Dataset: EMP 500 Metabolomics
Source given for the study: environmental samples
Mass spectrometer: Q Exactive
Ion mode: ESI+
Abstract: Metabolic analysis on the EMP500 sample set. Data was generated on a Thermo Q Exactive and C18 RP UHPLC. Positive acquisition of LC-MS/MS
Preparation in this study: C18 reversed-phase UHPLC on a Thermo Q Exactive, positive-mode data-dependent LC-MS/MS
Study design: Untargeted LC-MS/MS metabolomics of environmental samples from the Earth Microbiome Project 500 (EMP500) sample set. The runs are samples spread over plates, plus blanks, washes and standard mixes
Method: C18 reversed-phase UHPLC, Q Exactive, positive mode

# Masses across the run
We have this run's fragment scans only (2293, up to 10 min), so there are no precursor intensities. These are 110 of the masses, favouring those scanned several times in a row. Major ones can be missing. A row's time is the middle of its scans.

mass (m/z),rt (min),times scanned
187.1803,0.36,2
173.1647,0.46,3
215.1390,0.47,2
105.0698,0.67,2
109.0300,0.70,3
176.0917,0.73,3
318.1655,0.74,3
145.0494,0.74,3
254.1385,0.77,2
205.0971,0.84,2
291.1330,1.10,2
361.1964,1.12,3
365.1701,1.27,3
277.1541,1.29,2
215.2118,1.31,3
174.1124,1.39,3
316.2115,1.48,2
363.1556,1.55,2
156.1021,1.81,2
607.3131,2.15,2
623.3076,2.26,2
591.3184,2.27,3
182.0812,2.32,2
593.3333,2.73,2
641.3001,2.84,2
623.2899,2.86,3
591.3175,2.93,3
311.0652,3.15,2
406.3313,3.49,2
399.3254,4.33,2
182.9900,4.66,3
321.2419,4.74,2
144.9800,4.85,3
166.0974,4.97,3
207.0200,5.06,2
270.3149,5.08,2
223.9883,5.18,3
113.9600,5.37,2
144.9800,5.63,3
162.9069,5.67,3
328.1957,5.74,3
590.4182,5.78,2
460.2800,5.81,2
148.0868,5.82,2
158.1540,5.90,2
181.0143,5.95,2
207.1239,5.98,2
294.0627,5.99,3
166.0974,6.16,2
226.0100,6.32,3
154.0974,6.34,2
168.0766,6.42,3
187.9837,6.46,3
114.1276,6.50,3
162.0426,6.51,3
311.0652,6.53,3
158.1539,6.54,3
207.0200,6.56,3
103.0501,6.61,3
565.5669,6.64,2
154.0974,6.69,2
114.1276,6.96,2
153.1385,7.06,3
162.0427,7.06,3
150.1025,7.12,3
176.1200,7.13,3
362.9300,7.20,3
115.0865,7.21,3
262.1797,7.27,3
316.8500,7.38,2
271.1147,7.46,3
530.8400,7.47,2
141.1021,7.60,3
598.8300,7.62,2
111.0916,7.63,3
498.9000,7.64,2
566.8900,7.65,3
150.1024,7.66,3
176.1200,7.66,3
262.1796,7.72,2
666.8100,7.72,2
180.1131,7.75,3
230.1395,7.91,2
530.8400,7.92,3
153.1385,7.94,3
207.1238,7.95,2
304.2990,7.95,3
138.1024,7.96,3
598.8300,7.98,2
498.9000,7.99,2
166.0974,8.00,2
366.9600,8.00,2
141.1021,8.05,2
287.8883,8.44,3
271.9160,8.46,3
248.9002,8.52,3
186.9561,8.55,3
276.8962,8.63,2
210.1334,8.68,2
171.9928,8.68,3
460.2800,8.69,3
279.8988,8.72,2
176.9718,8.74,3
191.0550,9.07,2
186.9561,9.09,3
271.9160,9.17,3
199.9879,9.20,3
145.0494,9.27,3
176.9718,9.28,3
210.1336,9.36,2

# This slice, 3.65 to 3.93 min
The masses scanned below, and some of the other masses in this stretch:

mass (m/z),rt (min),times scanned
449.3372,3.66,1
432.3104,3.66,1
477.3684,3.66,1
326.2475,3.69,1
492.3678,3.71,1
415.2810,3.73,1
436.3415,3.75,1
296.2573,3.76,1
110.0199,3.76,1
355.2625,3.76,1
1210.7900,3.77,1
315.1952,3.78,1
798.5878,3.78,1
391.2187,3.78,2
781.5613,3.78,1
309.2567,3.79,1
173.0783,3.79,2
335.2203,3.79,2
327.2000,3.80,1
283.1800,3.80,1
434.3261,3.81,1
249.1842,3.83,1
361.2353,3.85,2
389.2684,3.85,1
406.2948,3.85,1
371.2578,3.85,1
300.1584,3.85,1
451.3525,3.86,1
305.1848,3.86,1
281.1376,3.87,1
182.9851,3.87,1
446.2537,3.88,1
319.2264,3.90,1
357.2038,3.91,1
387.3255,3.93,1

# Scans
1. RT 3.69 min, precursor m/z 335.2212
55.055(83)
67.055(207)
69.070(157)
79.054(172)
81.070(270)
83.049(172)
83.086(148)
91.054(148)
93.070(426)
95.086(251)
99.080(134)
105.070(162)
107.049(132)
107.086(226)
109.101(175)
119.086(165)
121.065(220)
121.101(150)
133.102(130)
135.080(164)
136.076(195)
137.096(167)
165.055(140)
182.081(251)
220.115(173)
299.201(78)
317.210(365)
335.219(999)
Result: Ion formula probably C18H32NaO4+.
Peak formulas, by exact mass:
- 55.055 = C4H7+
- 67.055 = C5H7+
- 69.070 = C5H9+
- 79.054 = C6H7+
- 81.070 = C6H9+
- 83.049 = C5H7O+
- 83.086 = C6H11+
- 91.054 = C7H7+
- 93.070 = C7H9+
- 95.086 = C7H11+
- 99.080 = C6H11O+
- 105.070 = C8H9+
- 107.049 = C7H7O+
- 107.086 = C8H11+
- 109.101 = C8H13+
- 119.086 = C9H11+
- 121.065 = C8H9O+
- 121.101 = C9H13+
- 133.102 = C10H13+
- 135.080 = C9H11O+
- 137.096 = C9H13O+
- 317.210 = C18H30NaO3+
- 335.219 = C18H32NaO4+ (precursor)

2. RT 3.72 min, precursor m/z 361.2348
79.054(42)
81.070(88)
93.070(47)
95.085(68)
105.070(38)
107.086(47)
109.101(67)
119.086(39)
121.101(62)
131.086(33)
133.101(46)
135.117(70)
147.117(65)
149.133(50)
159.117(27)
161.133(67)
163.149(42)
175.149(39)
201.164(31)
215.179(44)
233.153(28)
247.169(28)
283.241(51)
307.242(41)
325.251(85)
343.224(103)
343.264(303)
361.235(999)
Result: Ion formula probably C20H34NaO4+.
Peak formulas, by exact mass:
- 79.054 = C6H7+
- 81.070 = C6H9+
- 93.070 = C7H9+
- 95.085 = C7H11+
- 105.070 = C8H9+
- 107.086 = C8H11+
- 109.101 = C8H13+
- 119.086 = C9H11+
- 121.101 = C9H13+
- 131.086 = C10H11+
- 133.101 = C10H13+
- 135.117 = C10H15+
- 147.117 = C11H15+
- 149.133 = C11H17+
- 159.117 = C12H15+
- 161.133 = C12H17+
- 163.149 = C12H19+
- 175.149 = C13H19+
- 201.164 = C15H21+
- 215.179 = C16H23+
- 233.153 = C15H21O2+
- 247.169 = C16H23O2+
- 343.224 = C20H32NaO3+
- 361.235 = C20H34NaO4+ (precursor)

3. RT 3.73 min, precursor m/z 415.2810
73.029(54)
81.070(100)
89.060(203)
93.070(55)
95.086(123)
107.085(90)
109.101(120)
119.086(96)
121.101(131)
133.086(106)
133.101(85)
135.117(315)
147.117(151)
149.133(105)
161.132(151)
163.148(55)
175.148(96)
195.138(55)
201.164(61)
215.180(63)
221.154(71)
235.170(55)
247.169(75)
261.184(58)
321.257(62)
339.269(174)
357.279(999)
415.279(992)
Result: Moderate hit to Deoxycholic acid, CC(CCC(=O)O)C1CCC2C3CCC4CC(O)CCC4(C)C3CC(O)C12C; C24H40O4 as [M+Na]+. The formula is firmer than the structure. The spectrum does not separate it from CC(CCC(=O)O)C1CCC2C3CCC4C(O)C(O)CCC4(C)C3CCC12C.
Peak formulas, by exact mass:
- 95.086 = C7H11+
- 107.085 = C8H11+
- 109.101 = C8H13+
- 119.086 = C9H11+
- 121.101 = C9H13+
- 133.101 = C10H13+
- 135.117 = C10H15+
- 147.117 = C11H15+
- 149.133 = C11H17+
- 161.132 = C12H17+
- 163.148 = C12H19+
- 175.148 = C13H19+
- 195.138 = C12H19O2+
- 201.164 = C15H21+
- 215.180 = C16H23+
- 221.154 = C14H21O2+
- 235.170 = C15H23O2+
- 247.169 = C16H23O2+
- 261.184 = C17H25O2+
- 321.257 = C24H33+
- 339.269 = C24H35O+
- 357.279 = C24H37O2+
- 415.279 = C24H40NaO4+ (precursor)

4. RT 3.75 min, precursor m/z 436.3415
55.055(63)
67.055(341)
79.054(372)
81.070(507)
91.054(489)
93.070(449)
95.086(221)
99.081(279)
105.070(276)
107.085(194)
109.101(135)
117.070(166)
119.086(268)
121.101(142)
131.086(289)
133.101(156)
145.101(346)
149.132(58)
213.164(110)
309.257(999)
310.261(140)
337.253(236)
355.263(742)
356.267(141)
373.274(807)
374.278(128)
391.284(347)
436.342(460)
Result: The ion is C26H46NO4+.
Peak formulas, by exact mass:
- 55.055 = C4H7+
- 67.055 = C5H7+
- 79.054 = C6H7+
- 81.070 = C6H9+
- 91.054 = C7H7+
- 93.070 = C7H9+
- 95.086 = C7H11+
- 99.081 = C6H11O+
- 105.070 = C8H9+
- 107.085 = C8H11+
- 109.101 = C8H13+
- 117.070 = C9H9+
- 119.086 = C9H11+
- 121.101 = C9H13+
- 131.086 = C10H11+
- 133.101 = C10H13+
- 145.101 = C11H13+
- 149.132 = C11H17+
- 213.164 = C16H21+
- 309.257 = C23H33+
- 337.253 = C24H33O+
- 355.263 = C24H35O2+
- 373.274 = C24H37O3+
- 391.284 = C24H39O4+
- 436.342 = C26H46NO4+ (precursor)

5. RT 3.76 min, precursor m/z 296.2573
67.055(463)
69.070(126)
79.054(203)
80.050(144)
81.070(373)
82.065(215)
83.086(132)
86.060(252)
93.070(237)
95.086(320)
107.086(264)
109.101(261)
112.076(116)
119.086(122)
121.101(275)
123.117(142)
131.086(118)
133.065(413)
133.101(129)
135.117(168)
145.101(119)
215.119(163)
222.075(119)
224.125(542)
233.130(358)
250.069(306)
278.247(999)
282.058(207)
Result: C18H34NO2+; most likely C18H33NO2 as [M+H]+. No structure assigned.
Peak formulas, by exact mass:
- 67.055 = C5H7+
- 69.070 = C5H9+
- 79.054 = C6H7+
- 80.050 = C5H6N+
- 81.070 = C6H9+
- 82.065 = C5H8N+
- 83.086 = C6H11+
- 86.060 = C4H8NO+
- 93.070 = C7H9+
- 95.086 = C7H11+
- 107.086 = C8H11+
- 109.101 = C8H13+
- 112.076 = C6H10NO+
- 119.086 = C9H11+
- 121.101 = C9H13+
- 123.117 = C9H15+
- 131.086 = C10H11+
- 133.065 = C9H9O+
- 133.101 = C10H13+
- 135.117 = C10H15+
- 145.101 = C11H13+
- 278.247 = C18H32NO+

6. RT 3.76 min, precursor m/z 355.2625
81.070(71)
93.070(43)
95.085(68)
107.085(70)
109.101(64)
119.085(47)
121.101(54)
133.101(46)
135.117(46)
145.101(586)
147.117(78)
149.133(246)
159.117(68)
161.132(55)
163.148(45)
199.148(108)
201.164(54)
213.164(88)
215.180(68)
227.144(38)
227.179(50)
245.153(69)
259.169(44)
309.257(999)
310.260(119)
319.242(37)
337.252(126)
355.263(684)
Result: The ion is C24H35O2+. May be an in-source fragment.
Peak formulas, by exact mass:
- 81.070 = C6H9+
- 93.070 = C7H9+
- 95.085 = C7H11+
- 107.085 = C8H11+
- 109.101 = C8H13+
- 119.085 = C9H11+
- 121.101 = C9H13+
- 133.101 = C10H13+
- 135.117 = C10H15+
- 145.101 = C11H13+
- 147.117 = C11H15+
- 149.133 = C11H17+
- 159.117 = C12H15+
- 161.132 = C12H17+
- 163.148 = C12H19+
- 199.148 = C15H19+
- 201.164 = C15H21+
- 213.164 = C16H21+
- 215.180 = C16H23+
- 227.179 = C17H23+
- 245.153 = C16H21O2+
- 259.169 = C17H23O2+
- 309.257 = C23H33+
- 337.252 = C24H33O+
- 355.263 = C24H35O2+ (precursor)

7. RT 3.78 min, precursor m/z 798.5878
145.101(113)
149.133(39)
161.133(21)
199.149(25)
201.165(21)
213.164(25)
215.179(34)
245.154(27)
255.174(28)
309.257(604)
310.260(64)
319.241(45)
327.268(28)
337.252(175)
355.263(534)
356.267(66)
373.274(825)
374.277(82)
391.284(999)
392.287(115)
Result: Likely 12-Ketolithocholic acid, CC(CCC(=O)O)C1CCC2C3CCC4CC(O)CCC4(C)C3CC(=O)C12C or a close isomer (C24H38O4, [2M+NH4]+). Another ion of the same compound would help confirm this.
Peak formulas, by exact mass:
- 145.101 = C11H13+
- 309.257 = C23H33+
- 319.241 = C24H31+
- 337.252 = C24H33O+
- 355.263 = C24H35O2+
- 373.274 = C24H37O3+
- 391.284 = C24H39O4+

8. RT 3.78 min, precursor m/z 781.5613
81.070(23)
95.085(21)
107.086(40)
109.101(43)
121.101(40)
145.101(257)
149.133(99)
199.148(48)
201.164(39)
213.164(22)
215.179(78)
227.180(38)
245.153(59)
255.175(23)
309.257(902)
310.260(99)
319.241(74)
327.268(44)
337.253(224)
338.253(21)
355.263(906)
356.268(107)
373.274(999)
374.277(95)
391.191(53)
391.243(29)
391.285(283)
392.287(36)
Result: Appears at about the same time as scan 7, and the two masses fit one molecule, C24H38O4, as [2M+NH4]+ there and [2M+H]+ here. That would make the ion C48H77O8+.
Peak formulas, by exact mass:
- 107.086 = C8H11+
- 109.101 = C8H13+
- 121.101 = C9H13+
- 145.101 = C11H13+
- 149.133 = C11H17+
- 199.148 = C15H19+
- 215.179 = C16H23+
- 245.153 = C16H21O2+
- 309.257 = C23H33+
- 319.241 = C24H31+
- 327.268 = C23H35O+
- 337.253 = C24H33O+
- 355.263 = C24H35O2+
- 373.274 = C24H37O3+
- 391.191 = C25H27O4+
- 391.285 = C24H39O4+

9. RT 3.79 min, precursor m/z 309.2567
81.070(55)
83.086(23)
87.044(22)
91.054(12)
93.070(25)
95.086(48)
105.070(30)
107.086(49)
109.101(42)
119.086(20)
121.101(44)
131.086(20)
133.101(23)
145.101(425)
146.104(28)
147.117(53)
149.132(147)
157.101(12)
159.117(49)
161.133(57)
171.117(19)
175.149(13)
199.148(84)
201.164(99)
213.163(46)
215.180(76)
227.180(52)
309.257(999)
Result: The ion is C23H33+. May be an in-source fragment.
Peak formulas, by exact mass:
- 81.070 = C6H9+
- 83.086 = C6H11+
- 93.070 = C7H9+
- 95.086 = C7H11+
- 105.070 = C8H9+
- 107.086 = C8H11+
- 109.101 = C8H13+
- 119.086 = C9H11+
- 121.101 = C9H13+
- 131.086 = C10H11+
- 133.101 = C10H13+
- 145.101 = C11H13+
- 147.117 = C11H15+
- 149.132 = C11H17+
- 159.117 = C12H15+
- 161.133 = C12H17+
- 171.117 = C13H15+
- 199.148 = C15H19+
- 201.164 = C15H21+
- 213.163 = C16H21+
- 215.180 = C16H23+
- 227.180 = C17H23+
- 309.257 = C23H33+ (precursor)

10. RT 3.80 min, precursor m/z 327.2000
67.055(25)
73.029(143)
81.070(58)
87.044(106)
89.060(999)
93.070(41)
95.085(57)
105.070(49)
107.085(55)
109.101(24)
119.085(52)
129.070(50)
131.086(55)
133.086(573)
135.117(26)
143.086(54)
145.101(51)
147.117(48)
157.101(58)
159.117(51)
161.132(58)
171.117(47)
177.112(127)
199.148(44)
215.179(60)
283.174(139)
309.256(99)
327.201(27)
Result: Likely heptaethylene glycol, OCCOCCOCCOCCOCCOCCOCCO (C14H30O8, [M+H]+).
Peak formulas, by exact mass:
- 73.029 = C3H5O2+
- 81.070 = C6H9+
- 87.044 = C4H7O2+
- 89.060 = C4H9O2+ (*CCOCCO)
- 93.070 = C7H9+
- 95.085 = C7H11+
- 105.070 = C8H9+
- 107.085 = C8H11+
- 119.085 = C9H11+
- 129.070 = C10H9+
- 131.086 = C10H11+
- 133.086 = C6H13O3+ (*CCOCCOCCO)
- 143.086 = C11H11+
- 145.101 = C11H13+
- 147.117 = C11H15+
- 157.101 = C12H13+
- 159.117 = C12H15+
- 161.132 = C12H17+
- 171.117 = C13H15+
- 177.112 = C8H17O4+ (*CCOCCOCCOCCO)
- 283.174 = C12H27O7+
- 327.201 = C14H31O8+ (precursor)
Chance of each structure for C14H30O8 [M+H]+:
- heptaethylene glycol, OCCOCCOCCOCCOCCOCCOCCO (0.70)
- other (0.30)

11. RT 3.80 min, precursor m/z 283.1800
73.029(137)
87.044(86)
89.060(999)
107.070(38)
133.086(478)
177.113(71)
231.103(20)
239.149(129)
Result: Low-mass fragments fit 133.086 C6H13O3+, 89.060 C4H9O2+, 73.029 C3H5O2+. Possible markers: 133.086 (polyethylene glycol unit), 89.060 (polyethylene glycol unit). Tentative formulas, best first: C10H27N4O3S+ 0.11. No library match.

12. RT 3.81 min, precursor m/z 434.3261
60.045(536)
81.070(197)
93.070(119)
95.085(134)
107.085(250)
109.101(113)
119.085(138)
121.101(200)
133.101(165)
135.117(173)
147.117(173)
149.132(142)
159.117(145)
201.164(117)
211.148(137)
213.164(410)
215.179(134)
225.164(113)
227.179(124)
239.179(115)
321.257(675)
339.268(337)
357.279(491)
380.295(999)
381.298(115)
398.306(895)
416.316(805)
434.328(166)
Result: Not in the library, but it fragments like Ser-DCA (CC(CCC(=O)NC(CO)C(=O)O)C1CCC2C3CCC4CC(O)CCC4(C)C3CC(O)C12C) offset by -46.0055 = -CH2O2. 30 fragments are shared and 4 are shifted. That gives C26H43NO4 ([M+H]+). The link is tentative.
Peak formulas, by exact mass:
- 60.045 = C2H6NO+
- 81.070 = C6H9+
- 93.070 = C7H9+
- 95.085 = C7H11+
- 107.085 = C8H11+
- 109.101 = C8H13+
- 119.085 = C9H11+
- 121.101 = C9H13+
- 133.101 = C10H13+
- 135.117 = C10H15+
- 147.117 = C11H15+
- 149.132 = C11H17+
- 159.117 = C12H15+
- 201.164 = C15H21+
- 211.148 = C16H19+
- 213.164 = C16H21+
- 215.179 = C16H23+
- 225.164 = C17H21+
- 227.179 = C17H23+
- 321.257 = C24H33+
- 339.268 = C24H35O+
- 380.295 = C26H38NO+
- 398.306 = C26H40NO2+
- 416.316 = C26H42NO3+
- 434.328 = C26H44NO4+ (precursor)

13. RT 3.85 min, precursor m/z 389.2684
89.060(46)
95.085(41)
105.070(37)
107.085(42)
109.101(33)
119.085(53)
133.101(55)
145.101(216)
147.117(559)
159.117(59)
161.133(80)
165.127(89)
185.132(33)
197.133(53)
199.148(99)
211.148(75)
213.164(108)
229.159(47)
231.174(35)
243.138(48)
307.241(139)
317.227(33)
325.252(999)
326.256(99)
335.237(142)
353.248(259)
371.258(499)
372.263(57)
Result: The ion is C24H37O4+.
Peak formulas, by exact mass:
- 95.085 = C7H11+
- 107.085 = C8H11+
- 119.085 = C9H11+
- 133.101 = C10H13+
- 145.101 = C11H13+
- 147.117 = C11H15+
- 159.117 = C12H15+
- 161.133 = C12H17+
- 165.127 = C11H17O+
- 197.133 = C15H17+
- 199.148 = C15H19+
- 211.148 = C16H19+
- 213.164 = C16H21+
- 229.159 = C16H21O+
- 243.138 = C16H19O2+
- 307.241 = C23H31+
- 325.252 = C23H33O+
- 335.237 = C24H31O+
- 353.248 = C24H33O2+
- 371.258 = C24H35O3+

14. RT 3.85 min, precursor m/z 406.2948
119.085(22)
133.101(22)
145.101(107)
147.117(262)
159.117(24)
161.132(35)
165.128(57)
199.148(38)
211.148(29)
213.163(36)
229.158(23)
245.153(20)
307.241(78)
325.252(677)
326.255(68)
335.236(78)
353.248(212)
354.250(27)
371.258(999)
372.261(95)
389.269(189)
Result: The ion is C24H40NO4+.
Peak formulas, by exact mass:
- 145.101 = C11H13+
- 147.117 = C11H15+
- 165.128 = C11H17O+
- 307.241 = C23H31+
- 325.252 = C23H33O+
- 335.236 = C24H31O+
- 353.248 = C24H33O2+
- 371.258 = C24H35O3+
- 389.269 = C24H37O4+

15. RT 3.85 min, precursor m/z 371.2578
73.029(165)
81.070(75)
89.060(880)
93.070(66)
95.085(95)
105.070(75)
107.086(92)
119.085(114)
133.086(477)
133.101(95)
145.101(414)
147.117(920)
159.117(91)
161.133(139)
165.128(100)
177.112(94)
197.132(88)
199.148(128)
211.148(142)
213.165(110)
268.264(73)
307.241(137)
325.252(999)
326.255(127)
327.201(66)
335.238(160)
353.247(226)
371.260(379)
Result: The ion is C24H35O3+.
Peak formulas, by exact mass:
- 73.029 = C3H5O2+
- 81.070 = C6H9+
- 93.070 = C7H9+
- 95.085 = C7H11+
- 105.070 = C8H9+
- 107.086 = C8H11+
- 119.085 = C9H11+
- 133.101 = C10H13+
- 145.101 = C11H13+
- 147.117 = C11H15+
- 159.117 = C12H15+
- 161.133 = C12H17+
- 165.128 = C11H17O+
- 197.132 = C15H17+
- 199.148 = C15H19+
- 211.148 = C16H19+
- 213.165 = C16H21+
- 307.241 = C23H31+
- 325.252 = C23H33O+
- 335.238 = C24H31O+
- 353.247 = C24H33O2+
- 371.260 = C24H35O3+ (precursor)
Chance of each structure for C24H36O4 [M+H-H2O]+:
- 3,12-Diketocholanic acid, CC(CCC(=O)O)C1CCC2C3CCC4CC(=O)CCC4(C)C3CC(=O)C12C (0.26)
- other (0.74)

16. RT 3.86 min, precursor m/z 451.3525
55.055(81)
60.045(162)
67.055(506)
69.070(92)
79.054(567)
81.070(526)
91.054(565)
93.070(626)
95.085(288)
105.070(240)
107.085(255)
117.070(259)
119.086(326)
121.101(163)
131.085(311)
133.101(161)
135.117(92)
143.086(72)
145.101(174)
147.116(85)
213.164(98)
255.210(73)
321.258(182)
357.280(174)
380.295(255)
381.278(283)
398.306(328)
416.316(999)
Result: Elutes with scan 12, and the two masses fit one molecule, C26H43NO4, as [M+H]+ there and [M+NH4]+ here. The ion is then C26H47N2O4+.
Peak formulas, by exact mass:
- 55.055 = C4H7+
- 60.045 = C2H6NO+
- 67.055 = C5H7+
- 69.070 = C5H9+
- 79.054 = C6H7+
- 81.070 = C6H9+
- 91.054 = C7H7+
- 93.070 = C7H9+
- 95.085 = C7H11+
- 105.070 = C8H9+
- 107.085 = C8H11+
- 117.070 = C9H9+
- 119.086 = C9H11+
- 121.101 = C9H13+
- 131.085 = C10H11+
- 133.101 = C10H13+
- 135.117 = C10H15+
- 143.086 = C11H11+
- 145.101 = C11H13+
- 147.116 = C11H15+
- 213.164 = C16H21+
- 321.258 = C24H33+
- 357.280 = C24H37O2+
- 380.295 = C26H38NO+
- 398.306 = C26H40NO2+
- 416.316 = C26H42NO3+

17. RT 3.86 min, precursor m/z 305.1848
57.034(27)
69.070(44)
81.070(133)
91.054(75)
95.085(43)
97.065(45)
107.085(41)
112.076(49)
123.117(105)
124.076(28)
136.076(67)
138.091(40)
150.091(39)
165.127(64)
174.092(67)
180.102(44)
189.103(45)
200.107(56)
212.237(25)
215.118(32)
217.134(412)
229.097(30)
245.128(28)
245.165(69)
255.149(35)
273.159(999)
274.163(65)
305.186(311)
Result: Losses from the precursor: CH4O to 273.159. Low-mass fragments fit 165.127 C11H17O+, 136.076 C8H10NO+, 123.117 C9H15+, 91.054 C7H7+, 81.070 C6H9+. Tentative formulas, best first: C17H25N2O3+ 0.25. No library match.

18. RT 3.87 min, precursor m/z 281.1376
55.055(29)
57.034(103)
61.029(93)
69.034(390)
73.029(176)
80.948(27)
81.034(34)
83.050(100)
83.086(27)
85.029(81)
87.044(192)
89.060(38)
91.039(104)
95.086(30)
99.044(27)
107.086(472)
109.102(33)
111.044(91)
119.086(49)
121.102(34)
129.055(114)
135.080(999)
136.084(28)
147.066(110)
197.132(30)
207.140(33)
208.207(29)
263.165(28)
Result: The ion is C15H21O5+.
Peak formulas, by exact mass:
- 57.034 = C3H5O+
- 61.029 = C2H5O2+
- 69.034 = C4H5O+
- 73.029 = C3H5O2+
- 83.050 = C5H7O+
- 85.029 = C4H5O2+
- 87.044 = C4H7O2+
- 91.039 = C3H7O3+
- 107.086 = C8H11+
- 111.044 = C6H7O2+
- 119.086 = C9H11+
- 129.055 = C6H9O3+
- 135.080 = C9H11O+
- 147.066 = C6H11O4+
Chance of each structure for C15H22O6 [M+H-H2O]+:
- Cc1ccc(C2OC(CO)C(O)C(C(O)CO)O2)cc1C (0.27)
- Cc1ccc(C2OCC(O)C(C(O)C(O)CO)O2)cc1C (0.09)
- Cc1ccc(C2OCC(O)C(C(O)C(O)CO)O2)c(C)c1 (0.07)
- other (0.57)

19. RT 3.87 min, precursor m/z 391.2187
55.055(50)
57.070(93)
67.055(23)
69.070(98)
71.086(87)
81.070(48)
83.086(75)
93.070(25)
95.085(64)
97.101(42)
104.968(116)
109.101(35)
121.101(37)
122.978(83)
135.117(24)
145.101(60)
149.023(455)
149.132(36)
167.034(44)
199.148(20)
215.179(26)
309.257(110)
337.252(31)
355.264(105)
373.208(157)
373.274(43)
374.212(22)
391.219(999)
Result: Losses from the precursor: H2O to 373.208. Low-mass fragments fit 149.132 C11H17+, 145.101 C11H13+, 135.117 C10H15+, 121.101 C9H13+, 109.101 C8H13+, 97.101 C7H13+, 95.085 C7H11+, 93.070 C7H9+, 83.086 C6H11+, 81.070 C6H9+, 71.086 C5H11+, 69.070 C5H9+, 57.070 C4H9+, 55.055 C4H7+. Formula: undetermined. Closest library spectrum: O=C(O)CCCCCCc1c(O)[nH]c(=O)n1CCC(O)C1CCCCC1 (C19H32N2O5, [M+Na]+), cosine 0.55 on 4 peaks; too weak to name it.

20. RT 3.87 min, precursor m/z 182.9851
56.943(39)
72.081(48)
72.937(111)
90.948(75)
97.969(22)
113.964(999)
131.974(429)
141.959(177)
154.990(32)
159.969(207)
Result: Reads as inorganic or metal-containing ion.

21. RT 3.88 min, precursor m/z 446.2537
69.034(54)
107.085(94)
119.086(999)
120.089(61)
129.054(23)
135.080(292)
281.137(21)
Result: C25H36NO6+; most likely C25H32O6 as [M+NH4]+. No structure assigned.
Peak formulas, by exact mass:
- 69.034 = C4H5O+
- 107.085 = C8H11+
- 119.086 = C9H11+
- 135.080 = C9H11O+
Chance of each structure for C25H32O6 [M+NH4]+:
- Cc1ccc(C2OC(C(O)CO)C3OC(c4ccc(C)c(C)c4)OC(C)C3O2)cc1C (0.13)
- Cc1ccc(C2OC3COC(c4ccc(C(C)C)cc4)OC3C(C(O)CO)O2)cc1C (0.09)
- Cc1ccc(C2OCC3OC(c4ccc(C(C)C)cc4)OC(C(O)CO)C3O2)cc1C (0.05)
- other (0.73)

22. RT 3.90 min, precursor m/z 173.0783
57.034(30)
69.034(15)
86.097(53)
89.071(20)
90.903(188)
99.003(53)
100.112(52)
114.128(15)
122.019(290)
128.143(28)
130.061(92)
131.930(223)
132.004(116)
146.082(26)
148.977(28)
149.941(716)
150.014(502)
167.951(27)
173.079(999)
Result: Ion formula probably C6H14NaO4+. A better scan would help confirm this. Some main peaks are unassigned, so the spectrum may be mixed.

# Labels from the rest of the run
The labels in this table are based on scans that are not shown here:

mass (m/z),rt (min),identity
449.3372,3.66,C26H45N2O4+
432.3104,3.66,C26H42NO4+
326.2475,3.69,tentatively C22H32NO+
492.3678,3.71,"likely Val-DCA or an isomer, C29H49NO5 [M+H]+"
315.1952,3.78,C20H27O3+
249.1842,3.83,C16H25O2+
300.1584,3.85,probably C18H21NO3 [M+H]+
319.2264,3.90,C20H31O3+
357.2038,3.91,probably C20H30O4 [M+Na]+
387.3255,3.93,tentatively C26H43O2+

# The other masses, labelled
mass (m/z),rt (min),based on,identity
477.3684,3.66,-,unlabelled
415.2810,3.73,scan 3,"tentatively Deoxycholic acid or an isomer, C24H40O4 [M+Na]+"
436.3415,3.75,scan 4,C26H46NO4+
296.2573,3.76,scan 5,probably C18H33NO2 [M+H]+
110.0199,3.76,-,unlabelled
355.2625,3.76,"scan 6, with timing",probably [M+H-2H2O]+ of the molecule that gives 798.5878 (likely 12-Ketolithocholic acid or an isomer)
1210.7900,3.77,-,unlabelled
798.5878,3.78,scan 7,"likely 12-Ketolithocholic acid or an isomer, C24H38O4 [2M+NH4]+"
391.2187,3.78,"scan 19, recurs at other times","unlabelled (perhaps background, or a peak's tail)"
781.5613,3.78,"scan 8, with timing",probably [2M+H]+ of the molecule that gives 798.5878 (likely 12-Ketolithocholic acid or an isomer)
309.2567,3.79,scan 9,probably C23H33+
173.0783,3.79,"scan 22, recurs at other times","tentatively C6H14NaO4+ (the spectrum may be mixed) (perhaps background, or a peak's tail)"
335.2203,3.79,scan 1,tentatively C18H32NaO4+
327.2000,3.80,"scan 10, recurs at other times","likely heptaethylene glycol, C14H30O8 [M+H]+, usually a lab contaminant (perhaps background, or a peak's tail)"
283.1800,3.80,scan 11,unlabelled
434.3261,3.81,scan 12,probably C26H43NO4 [M+H]+
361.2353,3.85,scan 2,tentatively C20H34NaO4+
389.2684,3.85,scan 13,C24H37O4+
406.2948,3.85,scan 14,C24H40NO4+
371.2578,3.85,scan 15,C24H35O3+
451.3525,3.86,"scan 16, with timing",probably [M+NH4]+ of the molecule that gives 434.3261 (C26H43NO4)
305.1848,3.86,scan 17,unlabelled
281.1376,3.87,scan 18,C15H21O5+
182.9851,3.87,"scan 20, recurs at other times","probably an inorganic or metal-containing ion (perhaps background, or a peak's tail)"
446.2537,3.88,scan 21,probably C25H32O6 [M+NH4]+

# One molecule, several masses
- At 3.78 min, 3 masses probably come from one molecule, likely 12-Ketolithocholic acid or an isomer (C24H38O4): 798.5878 [2M+NH4]+, 355.2625 [M+H-2H2O]+ and 781.5613 [2M+H]+.
- At 3.81 min, 2 masses probably come from one molecule, C26H43NO4: 434.3261 [M+H]+ and 451.3525 [M+NH4]+.